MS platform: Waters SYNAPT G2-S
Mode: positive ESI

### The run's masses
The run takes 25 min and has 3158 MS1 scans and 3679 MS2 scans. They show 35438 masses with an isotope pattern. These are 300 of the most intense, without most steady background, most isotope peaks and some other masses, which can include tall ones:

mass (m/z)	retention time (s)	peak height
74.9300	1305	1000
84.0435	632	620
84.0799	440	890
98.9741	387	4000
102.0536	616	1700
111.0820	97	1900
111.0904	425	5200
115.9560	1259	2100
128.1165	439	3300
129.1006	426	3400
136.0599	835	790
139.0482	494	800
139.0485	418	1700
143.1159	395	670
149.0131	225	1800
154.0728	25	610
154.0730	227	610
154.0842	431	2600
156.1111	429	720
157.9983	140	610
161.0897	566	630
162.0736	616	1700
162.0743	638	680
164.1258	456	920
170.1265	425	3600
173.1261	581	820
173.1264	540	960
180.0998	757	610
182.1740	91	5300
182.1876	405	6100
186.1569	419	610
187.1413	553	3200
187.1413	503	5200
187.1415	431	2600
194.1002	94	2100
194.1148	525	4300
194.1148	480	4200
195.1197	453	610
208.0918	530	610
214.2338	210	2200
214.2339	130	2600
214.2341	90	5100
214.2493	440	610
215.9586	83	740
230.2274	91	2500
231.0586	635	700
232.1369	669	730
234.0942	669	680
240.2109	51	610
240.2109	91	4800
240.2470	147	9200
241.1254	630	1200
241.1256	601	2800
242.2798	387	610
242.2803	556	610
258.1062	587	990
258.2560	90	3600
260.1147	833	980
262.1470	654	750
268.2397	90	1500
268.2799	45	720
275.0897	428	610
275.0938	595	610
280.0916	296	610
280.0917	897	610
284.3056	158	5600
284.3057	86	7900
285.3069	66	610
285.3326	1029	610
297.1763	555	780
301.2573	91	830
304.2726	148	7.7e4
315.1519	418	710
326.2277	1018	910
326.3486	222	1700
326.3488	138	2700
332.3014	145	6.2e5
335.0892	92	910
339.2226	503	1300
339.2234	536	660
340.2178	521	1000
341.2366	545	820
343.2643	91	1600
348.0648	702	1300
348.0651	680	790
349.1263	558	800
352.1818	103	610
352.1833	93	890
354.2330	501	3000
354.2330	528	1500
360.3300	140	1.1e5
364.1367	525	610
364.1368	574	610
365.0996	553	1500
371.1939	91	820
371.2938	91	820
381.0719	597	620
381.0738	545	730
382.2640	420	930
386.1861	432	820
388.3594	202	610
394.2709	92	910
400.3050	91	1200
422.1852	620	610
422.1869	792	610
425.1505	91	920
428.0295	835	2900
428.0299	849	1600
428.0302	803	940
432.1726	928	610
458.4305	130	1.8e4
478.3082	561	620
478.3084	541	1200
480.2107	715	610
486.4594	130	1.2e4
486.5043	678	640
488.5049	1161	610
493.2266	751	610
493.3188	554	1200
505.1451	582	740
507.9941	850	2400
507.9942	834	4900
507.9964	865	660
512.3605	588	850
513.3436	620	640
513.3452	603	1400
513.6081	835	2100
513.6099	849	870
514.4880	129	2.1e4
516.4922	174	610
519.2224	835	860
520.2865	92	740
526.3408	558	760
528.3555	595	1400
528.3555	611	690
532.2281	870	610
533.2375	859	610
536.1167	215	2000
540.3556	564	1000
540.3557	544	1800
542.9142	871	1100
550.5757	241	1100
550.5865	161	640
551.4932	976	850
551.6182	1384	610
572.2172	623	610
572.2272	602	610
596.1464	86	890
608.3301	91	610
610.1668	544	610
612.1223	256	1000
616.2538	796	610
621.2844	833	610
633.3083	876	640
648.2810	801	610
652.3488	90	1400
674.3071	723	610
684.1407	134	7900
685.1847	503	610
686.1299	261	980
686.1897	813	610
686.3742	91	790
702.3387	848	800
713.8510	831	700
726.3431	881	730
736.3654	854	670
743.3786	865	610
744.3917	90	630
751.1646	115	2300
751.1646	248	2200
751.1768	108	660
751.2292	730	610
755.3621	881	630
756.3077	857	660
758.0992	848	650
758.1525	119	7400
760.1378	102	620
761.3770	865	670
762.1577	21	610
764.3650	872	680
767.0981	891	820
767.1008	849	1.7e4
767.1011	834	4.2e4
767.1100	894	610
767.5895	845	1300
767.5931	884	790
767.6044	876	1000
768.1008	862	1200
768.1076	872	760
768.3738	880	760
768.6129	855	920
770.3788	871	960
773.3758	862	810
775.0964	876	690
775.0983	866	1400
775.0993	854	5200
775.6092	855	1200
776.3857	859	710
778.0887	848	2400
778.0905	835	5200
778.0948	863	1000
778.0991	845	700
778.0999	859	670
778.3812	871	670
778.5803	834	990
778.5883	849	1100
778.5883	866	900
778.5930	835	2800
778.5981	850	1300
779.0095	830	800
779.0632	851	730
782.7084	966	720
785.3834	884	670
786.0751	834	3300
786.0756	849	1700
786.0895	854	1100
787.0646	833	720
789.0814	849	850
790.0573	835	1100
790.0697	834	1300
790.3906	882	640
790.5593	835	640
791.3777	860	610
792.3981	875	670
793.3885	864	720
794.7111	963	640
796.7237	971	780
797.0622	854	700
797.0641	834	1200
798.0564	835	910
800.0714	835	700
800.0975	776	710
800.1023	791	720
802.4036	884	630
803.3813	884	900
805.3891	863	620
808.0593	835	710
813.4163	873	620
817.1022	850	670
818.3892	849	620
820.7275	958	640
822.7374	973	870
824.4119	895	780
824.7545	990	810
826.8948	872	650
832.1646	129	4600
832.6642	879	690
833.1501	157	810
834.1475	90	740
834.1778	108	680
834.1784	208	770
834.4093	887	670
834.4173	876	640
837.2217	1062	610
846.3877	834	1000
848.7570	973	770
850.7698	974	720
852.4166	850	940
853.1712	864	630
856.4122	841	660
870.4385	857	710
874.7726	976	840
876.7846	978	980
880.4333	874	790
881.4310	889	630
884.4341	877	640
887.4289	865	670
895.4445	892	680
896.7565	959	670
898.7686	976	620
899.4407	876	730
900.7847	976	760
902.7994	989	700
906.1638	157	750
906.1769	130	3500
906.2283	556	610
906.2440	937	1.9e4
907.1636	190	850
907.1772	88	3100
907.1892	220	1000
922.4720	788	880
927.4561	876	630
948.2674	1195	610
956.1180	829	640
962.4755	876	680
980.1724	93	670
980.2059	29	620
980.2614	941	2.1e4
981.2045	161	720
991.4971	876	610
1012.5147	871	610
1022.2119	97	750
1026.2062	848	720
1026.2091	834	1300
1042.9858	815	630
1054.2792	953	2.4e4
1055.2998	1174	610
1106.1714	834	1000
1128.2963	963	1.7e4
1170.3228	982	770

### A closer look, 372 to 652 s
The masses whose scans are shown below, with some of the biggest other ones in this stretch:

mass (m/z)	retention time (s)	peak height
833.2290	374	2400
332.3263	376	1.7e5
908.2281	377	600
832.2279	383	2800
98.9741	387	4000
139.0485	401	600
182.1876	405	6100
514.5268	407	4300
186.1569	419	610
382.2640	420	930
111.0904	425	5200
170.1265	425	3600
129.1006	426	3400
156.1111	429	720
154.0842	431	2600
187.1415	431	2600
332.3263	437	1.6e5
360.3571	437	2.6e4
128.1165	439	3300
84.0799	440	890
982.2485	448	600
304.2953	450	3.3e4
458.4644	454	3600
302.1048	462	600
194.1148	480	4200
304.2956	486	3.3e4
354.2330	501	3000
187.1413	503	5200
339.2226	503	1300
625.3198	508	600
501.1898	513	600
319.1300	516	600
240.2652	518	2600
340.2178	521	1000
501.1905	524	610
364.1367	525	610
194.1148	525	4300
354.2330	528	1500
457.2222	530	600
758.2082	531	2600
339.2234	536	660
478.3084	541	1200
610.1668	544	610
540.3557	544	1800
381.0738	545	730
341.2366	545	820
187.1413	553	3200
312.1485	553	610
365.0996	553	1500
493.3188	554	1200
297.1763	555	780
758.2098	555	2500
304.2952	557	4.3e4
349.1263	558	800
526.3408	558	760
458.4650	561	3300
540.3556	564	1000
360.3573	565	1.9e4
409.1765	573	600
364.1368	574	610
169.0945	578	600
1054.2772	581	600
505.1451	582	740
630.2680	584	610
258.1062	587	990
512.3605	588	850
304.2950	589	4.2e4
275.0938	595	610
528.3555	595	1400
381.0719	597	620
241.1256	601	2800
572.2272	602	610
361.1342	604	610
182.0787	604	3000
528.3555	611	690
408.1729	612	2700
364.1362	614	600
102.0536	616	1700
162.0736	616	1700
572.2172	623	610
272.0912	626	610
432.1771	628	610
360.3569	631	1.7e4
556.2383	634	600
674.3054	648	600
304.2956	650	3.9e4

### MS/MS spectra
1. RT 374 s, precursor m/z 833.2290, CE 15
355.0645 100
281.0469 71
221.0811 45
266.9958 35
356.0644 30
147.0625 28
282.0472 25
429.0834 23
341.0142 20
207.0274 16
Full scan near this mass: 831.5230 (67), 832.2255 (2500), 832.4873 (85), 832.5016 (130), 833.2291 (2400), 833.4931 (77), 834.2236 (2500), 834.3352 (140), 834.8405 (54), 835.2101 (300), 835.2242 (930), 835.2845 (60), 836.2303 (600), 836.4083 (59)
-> Reads as siloxane background ion. Confidence 0.95.

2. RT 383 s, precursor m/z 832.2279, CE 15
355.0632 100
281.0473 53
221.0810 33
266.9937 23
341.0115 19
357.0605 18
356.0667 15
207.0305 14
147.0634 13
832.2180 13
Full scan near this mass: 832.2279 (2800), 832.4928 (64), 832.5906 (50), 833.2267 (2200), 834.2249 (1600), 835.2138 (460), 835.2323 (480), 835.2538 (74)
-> Reads as siloxane background ion. Confidence 0.95.

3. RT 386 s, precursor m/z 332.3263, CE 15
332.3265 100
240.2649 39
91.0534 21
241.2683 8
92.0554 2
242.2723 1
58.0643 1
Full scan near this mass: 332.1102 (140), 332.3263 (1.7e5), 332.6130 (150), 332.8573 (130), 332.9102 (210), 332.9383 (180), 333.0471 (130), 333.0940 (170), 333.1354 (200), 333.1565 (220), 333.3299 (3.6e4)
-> [M]+ of C23H42N; probably Benzyl-dimethyl-tetradecylammonium, CCCCCCCCCCCCCC[N+](C)(C)Cc1ccccc1 or a near isomer. Confidence 0.90. Likely class: Benzene and substituted derivatives. This scan alone may not settle the call.
Annotated peaks:
  91.0534: C7H7+
  240.2649: C16H34N+ (C7H8 lost)
  332.3265: precursor

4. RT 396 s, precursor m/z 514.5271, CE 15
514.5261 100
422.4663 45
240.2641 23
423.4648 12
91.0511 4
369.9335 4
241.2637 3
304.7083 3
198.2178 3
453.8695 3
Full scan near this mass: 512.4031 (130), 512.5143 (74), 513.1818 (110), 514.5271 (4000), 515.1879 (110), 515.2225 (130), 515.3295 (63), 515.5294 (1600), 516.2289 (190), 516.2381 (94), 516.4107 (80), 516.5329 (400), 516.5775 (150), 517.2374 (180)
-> C36H68N+; most likely C36H68N as [M]+. No structure assigned. Confidence 0.81. Likely class: Benzene and substituted derivatives. This scan alone may not settle the call.
Annotated peaks:
  422.4663: C29H60N+ (C7H8 lost)
Candidates for C36H68N [M]+, with the chance of each:
  benzyl-methyl-di(tetradecyl)azanium, CCCCCCCCCCCCCC[N+](C)(CCCCCCCCCCCCCC)Cc1ccccc1 (0.30)
  CCCCCCCCCCCCCCC[N+](C)(CCCCCCCCCCCCC)Cc1ccccc1 (in silico) (0.04)
  not listed (0.66)

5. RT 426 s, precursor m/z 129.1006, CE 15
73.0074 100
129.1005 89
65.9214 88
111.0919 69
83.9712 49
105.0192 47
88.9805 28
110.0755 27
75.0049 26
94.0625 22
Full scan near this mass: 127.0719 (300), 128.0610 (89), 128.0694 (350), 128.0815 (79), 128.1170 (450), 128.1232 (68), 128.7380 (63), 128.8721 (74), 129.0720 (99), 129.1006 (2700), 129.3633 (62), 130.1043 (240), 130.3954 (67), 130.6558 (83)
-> Neutral losses: H2O + NH3 to 94.0625.

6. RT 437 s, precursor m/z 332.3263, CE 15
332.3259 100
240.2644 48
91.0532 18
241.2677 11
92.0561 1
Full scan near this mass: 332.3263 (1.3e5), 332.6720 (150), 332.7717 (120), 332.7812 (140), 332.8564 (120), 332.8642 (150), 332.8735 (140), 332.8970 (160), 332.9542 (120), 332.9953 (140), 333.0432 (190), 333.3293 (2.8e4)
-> Ion formula C23H42N+; adduct and structure open. This scan alone may not settle the call.

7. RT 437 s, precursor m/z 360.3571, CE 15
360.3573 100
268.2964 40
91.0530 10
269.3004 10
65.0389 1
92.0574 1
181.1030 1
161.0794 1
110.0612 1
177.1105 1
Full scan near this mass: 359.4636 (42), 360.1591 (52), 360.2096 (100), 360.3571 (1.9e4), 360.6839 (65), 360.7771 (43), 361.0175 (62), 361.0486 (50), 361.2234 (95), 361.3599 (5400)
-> [M]+ of C25H46N; probably Cetalkonium, CCCCCCCCCCCCCCCC[N+](C)(C)Cc1ccccc1 or a near isomer. This scan alone may not settle the call. Confidence 0.77.
Annotated peaks:
  91.0530: C7H7+
  268.2964: C18H38N+ (C7H8 lost)
  360.3573: precursor

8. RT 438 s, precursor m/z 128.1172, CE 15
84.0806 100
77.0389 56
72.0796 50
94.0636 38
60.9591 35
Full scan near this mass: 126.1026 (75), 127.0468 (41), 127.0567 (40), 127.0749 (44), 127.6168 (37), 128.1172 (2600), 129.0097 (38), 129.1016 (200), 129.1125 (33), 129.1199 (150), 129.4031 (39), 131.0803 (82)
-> Ion formula probably C6H14N3+. Confidence 0.52.
Annotated peaks:
  72.0796: C4H10N+ (C2H4N2 lost)
  84.0806: C5H10N+ (CH4N2 lost)
Candidates for C6H13N3 [M+H]+, with the chance of each:
  1,2,7-triazaspiro[4.4]nonane, C1CC2(CCNN2)CN1 (0.13)
  not listed (0.87)

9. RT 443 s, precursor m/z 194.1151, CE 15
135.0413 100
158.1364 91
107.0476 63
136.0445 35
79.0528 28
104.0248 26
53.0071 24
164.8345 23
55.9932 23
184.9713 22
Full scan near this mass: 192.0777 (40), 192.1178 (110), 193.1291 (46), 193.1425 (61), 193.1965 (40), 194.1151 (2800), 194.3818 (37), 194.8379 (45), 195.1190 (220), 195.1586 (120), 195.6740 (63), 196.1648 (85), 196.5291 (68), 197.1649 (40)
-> Ion formula probably C11H16NO2+. This scan alone may not settle the call. Some main peaks are unassigned, so the spectrum may be mixed.

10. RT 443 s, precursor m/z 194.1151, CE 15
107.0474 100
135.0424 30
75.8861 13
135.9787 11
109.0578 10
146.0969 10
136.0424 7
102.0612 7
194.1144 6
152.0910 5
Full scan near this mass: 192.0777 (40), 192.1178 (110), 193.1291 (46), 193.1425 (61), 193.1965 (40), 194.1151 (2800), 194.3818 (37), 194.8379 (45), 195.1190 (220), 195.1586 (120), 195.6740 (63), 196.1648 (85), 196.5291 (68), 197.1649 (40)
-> Ion formula C11H16NO2+; adduct and structure open. This scan alone may not settle the call. Confidence 0.92.
Annotated peaks:
  107.0474: C7H7O+ (C4H9NO lost)
  135.0424: C8H7O2+ (C3H9N lost)
  146.0969: C10H12N+ (CH4O2 lost)
  194.1144: precursor

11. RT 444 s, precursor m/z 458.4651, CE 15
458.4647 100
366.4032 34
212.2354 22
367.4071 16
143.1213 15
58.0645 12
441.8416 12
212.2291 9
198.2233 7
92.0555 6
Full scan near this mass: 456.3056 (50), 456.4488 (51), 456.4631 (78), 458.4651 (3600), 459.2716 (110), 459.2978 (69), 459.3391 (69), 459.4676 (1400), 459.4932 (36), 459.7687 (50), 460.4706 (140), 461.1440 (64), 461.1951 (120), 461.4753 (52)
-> Ion formula probably C32H60N+. This scan alone may not settle the call.

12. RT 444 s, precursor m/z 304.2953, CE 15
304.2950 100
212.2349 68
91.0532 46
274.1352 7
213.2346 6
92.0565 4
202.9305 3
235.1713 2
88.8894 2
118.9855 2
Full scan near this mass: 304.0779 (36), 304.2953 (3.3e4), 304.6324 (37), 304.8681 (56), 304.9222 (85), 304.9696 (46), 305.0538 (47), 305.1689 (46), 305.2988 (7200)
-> [M]+ of C21H38N; probably Benzododecinium, CCCCCCCCCCCC[N+](C)(C)Cc1ccccc1 or a near isomer. Confidence 0.87. Likely class: Benzene and substituted derivatives. This scan alone may not settle the call.
Annotated peaks:
  91.0532: C7H7+
  212.2349: C14H30N+ (C7H8 lost)
  304.2950: precursor

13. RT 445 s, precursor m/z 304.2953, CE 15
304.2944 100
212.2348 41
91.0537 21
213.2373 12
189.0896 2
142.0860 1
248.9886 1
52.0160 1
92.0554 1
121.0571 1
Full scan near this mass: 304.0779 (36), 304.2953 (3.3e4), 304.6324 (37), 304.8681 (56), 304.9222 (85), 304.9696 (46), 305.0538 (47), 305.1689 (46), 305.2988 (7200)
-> Tentative formulas, best first: C16H38N3O2+ 0.15.

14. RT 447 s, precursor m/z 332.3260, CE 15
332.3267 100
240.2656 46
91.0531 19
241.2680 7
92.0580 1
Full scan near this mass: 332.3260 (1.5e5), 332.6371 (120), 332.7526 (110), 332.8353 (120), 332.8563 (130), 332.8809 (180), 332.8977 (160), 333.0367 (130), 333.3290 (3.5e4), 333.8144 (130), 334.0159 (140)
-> Tentative formulas, best first: C18H42N3O2+ 0.09.

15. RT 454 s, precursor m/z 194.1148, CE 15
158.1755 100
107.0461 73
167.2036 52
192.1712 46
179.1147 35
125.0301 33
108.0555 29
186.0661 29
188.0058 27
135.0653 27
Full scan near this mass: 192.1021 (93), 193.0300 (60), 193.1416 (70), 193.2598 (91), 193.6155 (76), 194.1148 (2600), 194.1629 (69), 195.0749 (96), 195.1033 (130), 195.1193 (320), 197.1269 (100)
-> Ion formula probably C11H16NO2+. This scan alone may not settle the call. Some main peaks are unassigned, so the spectrum may be mixed.

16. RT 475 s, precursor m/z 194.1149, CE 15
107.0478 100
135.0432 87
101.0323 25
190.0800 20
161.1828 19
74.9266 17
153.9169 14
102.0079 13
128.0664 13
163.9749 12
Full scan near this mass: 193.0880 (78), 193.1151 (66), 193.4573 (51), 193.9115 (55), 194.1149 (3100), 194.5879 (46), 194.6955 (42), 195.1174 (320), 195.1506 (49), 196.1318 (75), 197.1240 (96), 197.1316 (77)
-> Ion formula C11H16NO2+; adduct and structure open. This scan alone may not settle the call. Confidence 0.98.
Annotated peaks:
  107.0478: C7H7O+ (C4H9NO lost)
  135.0432: C8H7O2+ (C3H9N lost)

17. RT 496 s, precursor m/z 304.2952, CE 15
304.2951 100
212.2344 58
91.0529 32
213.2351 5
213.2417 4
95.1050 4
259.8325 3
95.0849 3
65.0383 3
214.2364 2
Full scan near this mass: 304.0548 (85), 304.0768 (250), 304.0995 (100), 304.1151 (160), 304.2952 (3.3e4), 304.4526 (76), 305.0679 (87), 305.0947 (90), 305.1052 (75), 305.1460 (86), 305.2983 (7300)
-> Tentative formulas, best first: C16H38N3O2+ 0.27.

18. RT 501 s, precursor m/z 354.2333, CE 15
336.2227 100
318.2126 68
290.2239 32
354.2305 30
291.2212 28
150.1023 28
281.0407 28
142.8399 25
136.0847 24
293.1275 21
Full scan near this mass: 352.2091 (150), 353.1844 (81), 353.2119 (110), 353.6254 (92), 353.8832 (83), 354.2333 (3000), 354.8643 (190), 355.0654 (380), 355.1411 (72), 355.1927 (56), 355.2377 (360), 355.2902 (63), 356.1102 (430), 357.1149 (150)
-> Neutral losses: H2O to 336.2227, 2 H2O to 318.2126.

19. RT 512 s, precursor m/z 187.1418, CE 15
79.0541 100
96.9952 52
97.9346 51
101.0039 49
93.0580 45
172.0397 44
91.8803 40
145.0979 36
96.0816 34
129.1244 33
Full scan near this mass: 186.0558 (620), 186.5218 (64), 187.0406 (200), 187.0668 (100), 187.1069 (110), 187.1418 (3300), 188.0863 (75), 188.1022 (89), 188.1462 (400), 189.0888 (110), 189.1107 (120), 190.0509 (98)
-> Unassigned.

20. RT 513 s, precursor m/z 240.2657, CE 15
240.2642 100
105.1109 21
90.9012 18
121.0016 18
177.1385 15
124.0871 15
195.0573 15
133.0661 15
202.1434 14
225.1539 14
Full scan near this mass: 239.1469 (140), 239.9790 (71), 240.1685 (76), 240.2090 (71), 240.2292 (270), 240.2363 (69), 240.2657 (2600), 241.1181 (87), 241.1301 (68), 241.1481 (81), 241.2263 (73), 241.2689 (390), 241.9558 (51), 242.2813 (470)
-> Ion formula C16H34N+; adduct and structure open. May be an in-source fragment. Some main peaks are unassigned, so the spectrum may be mixed.

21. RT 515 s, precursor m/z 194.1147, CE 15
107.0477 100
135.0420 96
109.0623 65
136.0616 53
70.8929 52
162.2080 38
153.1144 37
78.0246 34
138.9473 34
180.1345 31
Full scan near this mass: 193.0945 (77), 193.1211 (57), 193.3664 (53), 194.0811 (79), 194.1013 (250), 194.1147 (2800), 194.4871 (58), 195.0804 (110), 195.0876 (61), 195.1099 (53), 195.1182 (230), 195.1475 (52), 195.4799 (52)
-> Ion formula C11H16NO2+; adduct and structure open. This scan alone may not settle the call. Some main peaks are unassigned, so the spectrum may be mixed.

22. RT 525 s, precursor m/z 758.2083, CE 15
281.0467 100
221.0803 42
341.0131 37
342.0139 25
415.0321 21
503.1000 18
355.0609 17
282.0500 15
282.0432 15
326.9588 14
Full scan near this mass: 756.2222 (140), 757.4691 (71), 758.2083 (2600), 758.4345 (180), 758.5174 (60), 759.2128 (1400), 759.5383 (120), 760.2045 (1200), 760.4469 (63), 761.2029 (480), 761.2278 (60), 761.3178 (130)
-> Tentative formulas, best first: C32H40NO20+ 0.11; C39H36NO15+ 0.09.

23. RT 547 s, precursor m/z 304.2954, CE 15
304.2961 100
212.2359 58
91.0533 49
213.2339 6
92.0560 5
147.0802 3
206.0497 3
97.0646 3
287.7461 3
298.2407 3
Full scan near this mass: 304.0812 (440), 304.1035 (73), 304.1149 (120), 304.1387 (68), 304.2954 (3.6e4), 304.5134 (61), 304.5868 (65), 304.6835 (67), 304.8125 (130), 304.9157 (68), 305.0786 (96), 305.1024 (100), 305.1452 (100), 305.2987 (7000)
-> [M]+ of C21H38N: Benzododecinium, CCCCCCCCCCCC[N+](C)(C)Cc1ccccc1, or an isomer much like it. Confidence 0.91. Likely class: Benzene and substituted derivatives. This scan alone may not settle the call.
Annotated peaks:
  91.0533: C7H7+
  212.2359: C14H30N+ (C7H8 lost)
  304.2961: precursor

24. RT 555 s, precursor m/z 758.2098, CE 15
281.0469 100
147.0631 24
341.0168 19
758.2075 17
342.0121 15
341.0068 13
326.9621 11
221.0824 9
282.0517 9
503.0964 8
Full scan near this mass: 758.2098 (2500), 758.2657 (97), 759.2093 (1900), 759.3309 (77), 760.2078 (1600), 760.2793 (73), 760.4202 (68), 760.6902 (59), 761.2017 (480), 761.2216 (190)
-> Reads as siloxane background ion. This scan alone may not settle the call. Confidence 0.91.

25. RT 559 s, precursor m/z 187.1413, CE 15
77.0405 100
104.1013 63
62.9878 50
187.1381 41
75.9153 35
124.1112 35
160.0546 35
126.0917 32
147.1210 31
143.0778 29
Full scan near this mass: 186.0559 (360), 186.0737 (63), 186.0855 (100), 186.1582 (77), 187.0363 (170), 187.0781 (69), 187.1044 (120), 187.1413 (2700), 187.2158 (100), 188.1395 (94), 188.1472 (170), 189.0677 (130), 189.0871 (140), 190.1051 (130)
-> Unknown.

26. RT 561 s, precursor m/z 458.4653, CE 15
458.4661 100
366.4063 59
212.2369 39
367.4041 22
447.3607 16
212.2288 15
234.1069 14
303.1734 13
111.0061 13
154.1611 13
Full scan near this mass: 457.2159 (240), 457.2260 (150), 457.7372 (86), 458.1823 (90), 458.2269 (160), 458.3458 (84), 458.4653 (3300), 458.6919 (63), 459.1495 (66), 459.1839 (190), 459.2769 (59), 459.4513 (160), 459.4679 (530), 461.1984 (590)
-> Ion formula probably C32H60N+. This scan alone may not settle the call. Some main peaks are unassigned, so the spectrum may be mixed.

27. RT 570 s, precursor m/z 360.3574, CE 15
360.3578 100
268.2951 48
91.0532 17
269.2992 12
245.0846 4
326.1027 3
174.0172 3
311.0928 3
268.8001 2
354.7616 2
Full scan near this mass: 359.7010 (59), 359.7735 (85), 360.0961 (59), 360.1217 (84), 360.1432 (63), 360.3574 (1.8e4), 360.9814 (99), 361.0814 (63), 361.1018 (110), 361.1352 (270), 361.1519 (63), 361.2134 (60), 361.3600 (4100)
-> Ion formula C25H46N+; adduct and structure open. This scan alone may not settle the call.

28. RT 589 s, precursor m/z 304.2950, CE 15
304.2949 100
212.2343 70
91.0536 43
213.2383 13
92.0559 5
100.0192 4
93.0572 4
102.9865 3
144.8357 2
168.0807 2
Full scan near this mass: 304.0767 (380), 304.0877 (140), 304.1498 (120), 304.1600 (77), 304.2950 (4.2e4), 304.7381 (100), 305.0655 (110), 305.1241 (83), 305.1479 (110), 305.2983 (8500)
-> Tentative formulas, best first: C16H38N3O2+ 0.18.

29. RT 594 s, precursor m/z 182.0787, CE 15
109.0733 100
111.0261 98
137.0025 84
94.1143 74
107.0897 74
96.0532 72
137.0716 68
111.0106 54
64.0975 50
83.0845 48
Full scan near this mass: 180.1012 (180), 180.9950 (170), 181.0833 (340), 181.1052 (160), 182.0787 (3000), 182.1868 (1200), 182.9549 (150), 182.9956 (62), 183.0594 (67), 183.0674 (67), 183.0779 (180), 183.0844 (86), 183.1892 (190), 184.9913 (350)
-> Ion formula probably C9H12NO3+. This scan alone may not settle the call. Some main peaks are unassigned, so the spectrum may be mixed.

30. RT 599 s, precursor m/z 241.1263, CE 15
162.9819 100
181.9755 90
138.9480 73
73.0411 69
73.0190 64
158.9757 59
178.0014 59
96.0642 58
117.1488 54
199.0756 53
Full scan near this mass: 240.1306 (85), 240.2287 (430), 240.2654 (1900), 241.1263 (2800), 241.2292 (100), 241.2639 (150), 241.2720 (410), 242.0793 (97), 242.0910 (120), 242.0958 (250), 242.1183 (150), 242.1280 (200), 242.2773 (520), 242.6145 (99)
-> Ion formula probably C10H17N4O3+. This scan alone may not settle the call. Some main peaks are unassigned, so the spectrum may be mixed.

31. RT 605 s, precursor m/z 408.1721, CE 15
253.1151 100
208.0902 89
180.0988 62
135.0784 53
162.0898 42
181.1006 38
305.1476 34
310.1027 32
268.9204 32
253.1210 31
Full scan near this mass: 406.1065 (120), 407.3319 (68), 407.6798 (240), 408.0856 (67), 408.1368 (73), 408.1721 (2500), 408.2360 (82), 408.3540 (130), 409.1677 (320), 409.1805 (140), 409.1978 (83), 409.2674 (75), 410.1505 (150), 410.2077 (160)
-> Tentative formulas, best first: C19H26N3O7+ 0.08.

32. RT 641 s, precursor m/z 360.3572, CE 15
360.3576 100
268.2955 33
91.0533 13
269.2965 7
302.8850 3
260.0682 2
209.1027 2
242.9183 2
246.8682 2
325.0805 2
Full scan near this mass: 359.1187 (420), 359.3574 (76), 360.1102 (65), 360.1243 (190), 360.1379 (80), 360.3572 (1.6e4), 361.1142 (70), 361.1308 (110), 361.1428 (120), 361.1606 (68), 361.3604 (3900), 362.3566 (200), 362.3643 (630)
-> Ion formula probably C25H46N+. This scan alone may not settle the call.

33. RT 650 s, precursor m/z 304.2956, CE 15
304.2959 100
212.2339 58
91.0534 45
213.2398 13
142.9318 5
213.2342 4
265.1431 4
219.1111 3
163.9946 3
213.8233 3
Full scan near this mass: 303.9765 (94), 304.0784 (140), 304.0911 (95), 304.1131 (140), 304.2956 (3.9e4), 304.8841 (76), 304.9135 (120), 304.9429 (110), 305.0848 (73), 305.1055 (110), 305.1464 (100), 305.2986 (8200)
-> Tentatively Benzododecinium, CCCCCCCCCCCC[N+](C)(C)Cc1ccccc1 or a related isomer (C21H38N, [M]+). Confidence 0.58. Likely class: Benzene and substituted derivatives. This scan alone may not settle the call.
Annotated peaks:
  91.0534: C7H7+
  212.2339: C14H30N+ (C7H8 lost)
  304.2959: precursor

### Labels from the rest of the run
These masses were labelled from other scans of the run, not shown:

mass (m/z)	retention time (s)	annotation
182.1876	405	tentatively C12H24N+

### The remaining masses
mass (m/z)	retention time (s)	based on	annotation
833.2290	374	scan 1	probably a siloxane background ion
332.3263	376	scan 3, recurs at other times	likely Benzyl-dimethyl-tetradecylammonium or an isomer, C23H42N [M]+, usually a lab contaminant (perhaps background, or a peak's tail)
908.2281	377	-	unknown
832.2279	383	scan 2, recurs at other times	probably a siloxane background ion (perhaps background, or a peak's tail)
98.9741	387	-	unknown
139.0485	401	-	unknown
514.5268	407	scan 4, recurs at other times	probably C36H68N [M]+ (perhaps background, or a peak's tail)
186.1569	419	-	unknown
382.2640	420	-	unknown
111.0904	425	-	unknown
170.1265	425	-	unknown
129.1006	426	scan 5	unknown
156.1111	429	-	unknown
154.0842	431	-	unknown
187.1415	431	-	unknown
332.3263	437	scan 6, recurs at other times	probably C23H42N+ (perhaps background, or a peak's tail)
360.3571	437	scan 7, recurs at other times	likely Cetalkonium or an isomer, C25H46N [M]+, usually a lab contaminant (perhaps background, or a peak's tail)
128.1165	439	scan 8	tentatively C6H14N3+
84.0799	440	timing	probably an in-source fragment of the molecule that gives 128.1165 (tentatively C6H14N3+)
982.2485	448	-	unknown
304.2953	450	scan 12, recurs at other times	likely Benzododecinium or an isomer, C21H38N [M]+, usually a lab contaminant (perhaps background, or a peak's tail)
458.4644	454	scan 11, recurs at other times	tentatively C32H60N+ (perhaps background, or a peak's tail)
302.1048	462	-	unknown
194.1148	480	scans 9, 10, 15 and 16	tentatively C11H16NO2+ (the spectrum may be mixed)
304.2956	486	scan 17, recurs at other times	unknown (perhaps background, or a peak's tail)
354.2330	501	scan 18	unknown
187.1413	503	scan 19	unknown
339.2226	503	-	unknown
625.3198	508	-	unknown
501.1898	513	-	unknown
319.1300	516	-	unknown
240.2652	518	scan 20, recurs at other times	probably C16H34N+ (the spectrum may be mixed) (perhaps background, or a peak's tail)
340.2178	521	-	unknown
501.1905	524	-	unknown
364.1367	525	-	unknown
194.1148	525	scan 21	probably C11H16NO2+ (the spectrum may be mixed)
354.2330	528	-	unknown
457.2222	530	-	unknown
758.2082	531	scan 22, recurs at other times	unknown (perhaps background, or a peak's tail)
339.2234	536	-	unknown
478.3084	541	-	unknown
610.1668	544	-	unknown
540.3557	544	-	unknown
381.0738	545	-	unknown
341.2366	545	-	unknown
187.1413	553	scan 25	unknown
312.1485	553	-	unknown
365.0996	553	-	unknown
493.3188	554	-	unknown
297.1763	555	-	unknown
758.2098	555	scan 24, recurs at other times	probably a siloxane background ion (perhaps background, or a peak's tail)
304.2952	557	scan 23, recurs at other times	likely Benzododecinium or an isomer, C21H38N [M]+, usually a lab contaminant (perhaps background, or a peak's tail)
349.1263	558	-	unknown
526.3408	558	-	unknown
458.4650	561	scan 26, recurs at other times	tentatively C32H60N+ (the spectrum may be mixed) (perhaps background, or a peak's tail)
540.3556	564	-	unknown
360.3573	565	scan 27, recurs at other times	probably C25H46N+ (perhaps background, or a peak's tail)
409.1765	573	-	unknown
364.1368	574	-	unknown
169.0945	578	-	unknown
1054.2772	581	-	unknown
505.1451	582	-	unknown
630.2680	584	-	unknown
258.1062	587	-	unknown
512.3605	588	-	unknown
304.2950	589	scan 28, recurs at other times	unknown (perhaps background, or a peak's tail)
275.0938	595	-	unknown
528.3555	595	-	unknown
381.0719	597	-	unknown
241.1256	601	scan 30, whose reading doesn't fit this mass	unknown
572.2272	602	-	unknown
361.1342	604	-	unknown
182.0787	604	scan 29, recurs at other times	tentatively C9H12NO3+ (the spectrum may be mixed) (perhaps background, or a peak's tail)
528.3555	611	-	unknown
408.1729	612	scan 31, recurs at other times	unknown (perhaps background, or a peak's tail)
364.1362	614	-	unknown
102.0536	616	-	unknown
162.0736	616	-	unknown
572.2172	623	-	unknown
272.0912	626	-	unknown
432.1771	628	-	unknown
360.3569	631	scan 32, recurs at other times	tentatively C25H46N+ (perhaps background, or a peak's tail)
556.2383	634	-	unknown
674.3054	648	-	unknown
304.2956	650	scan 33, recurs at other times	tentatively Benzododecinium or an isomer, C21H38N [M]+, usually a lab contaminant (perhaps background, or a peak's tail)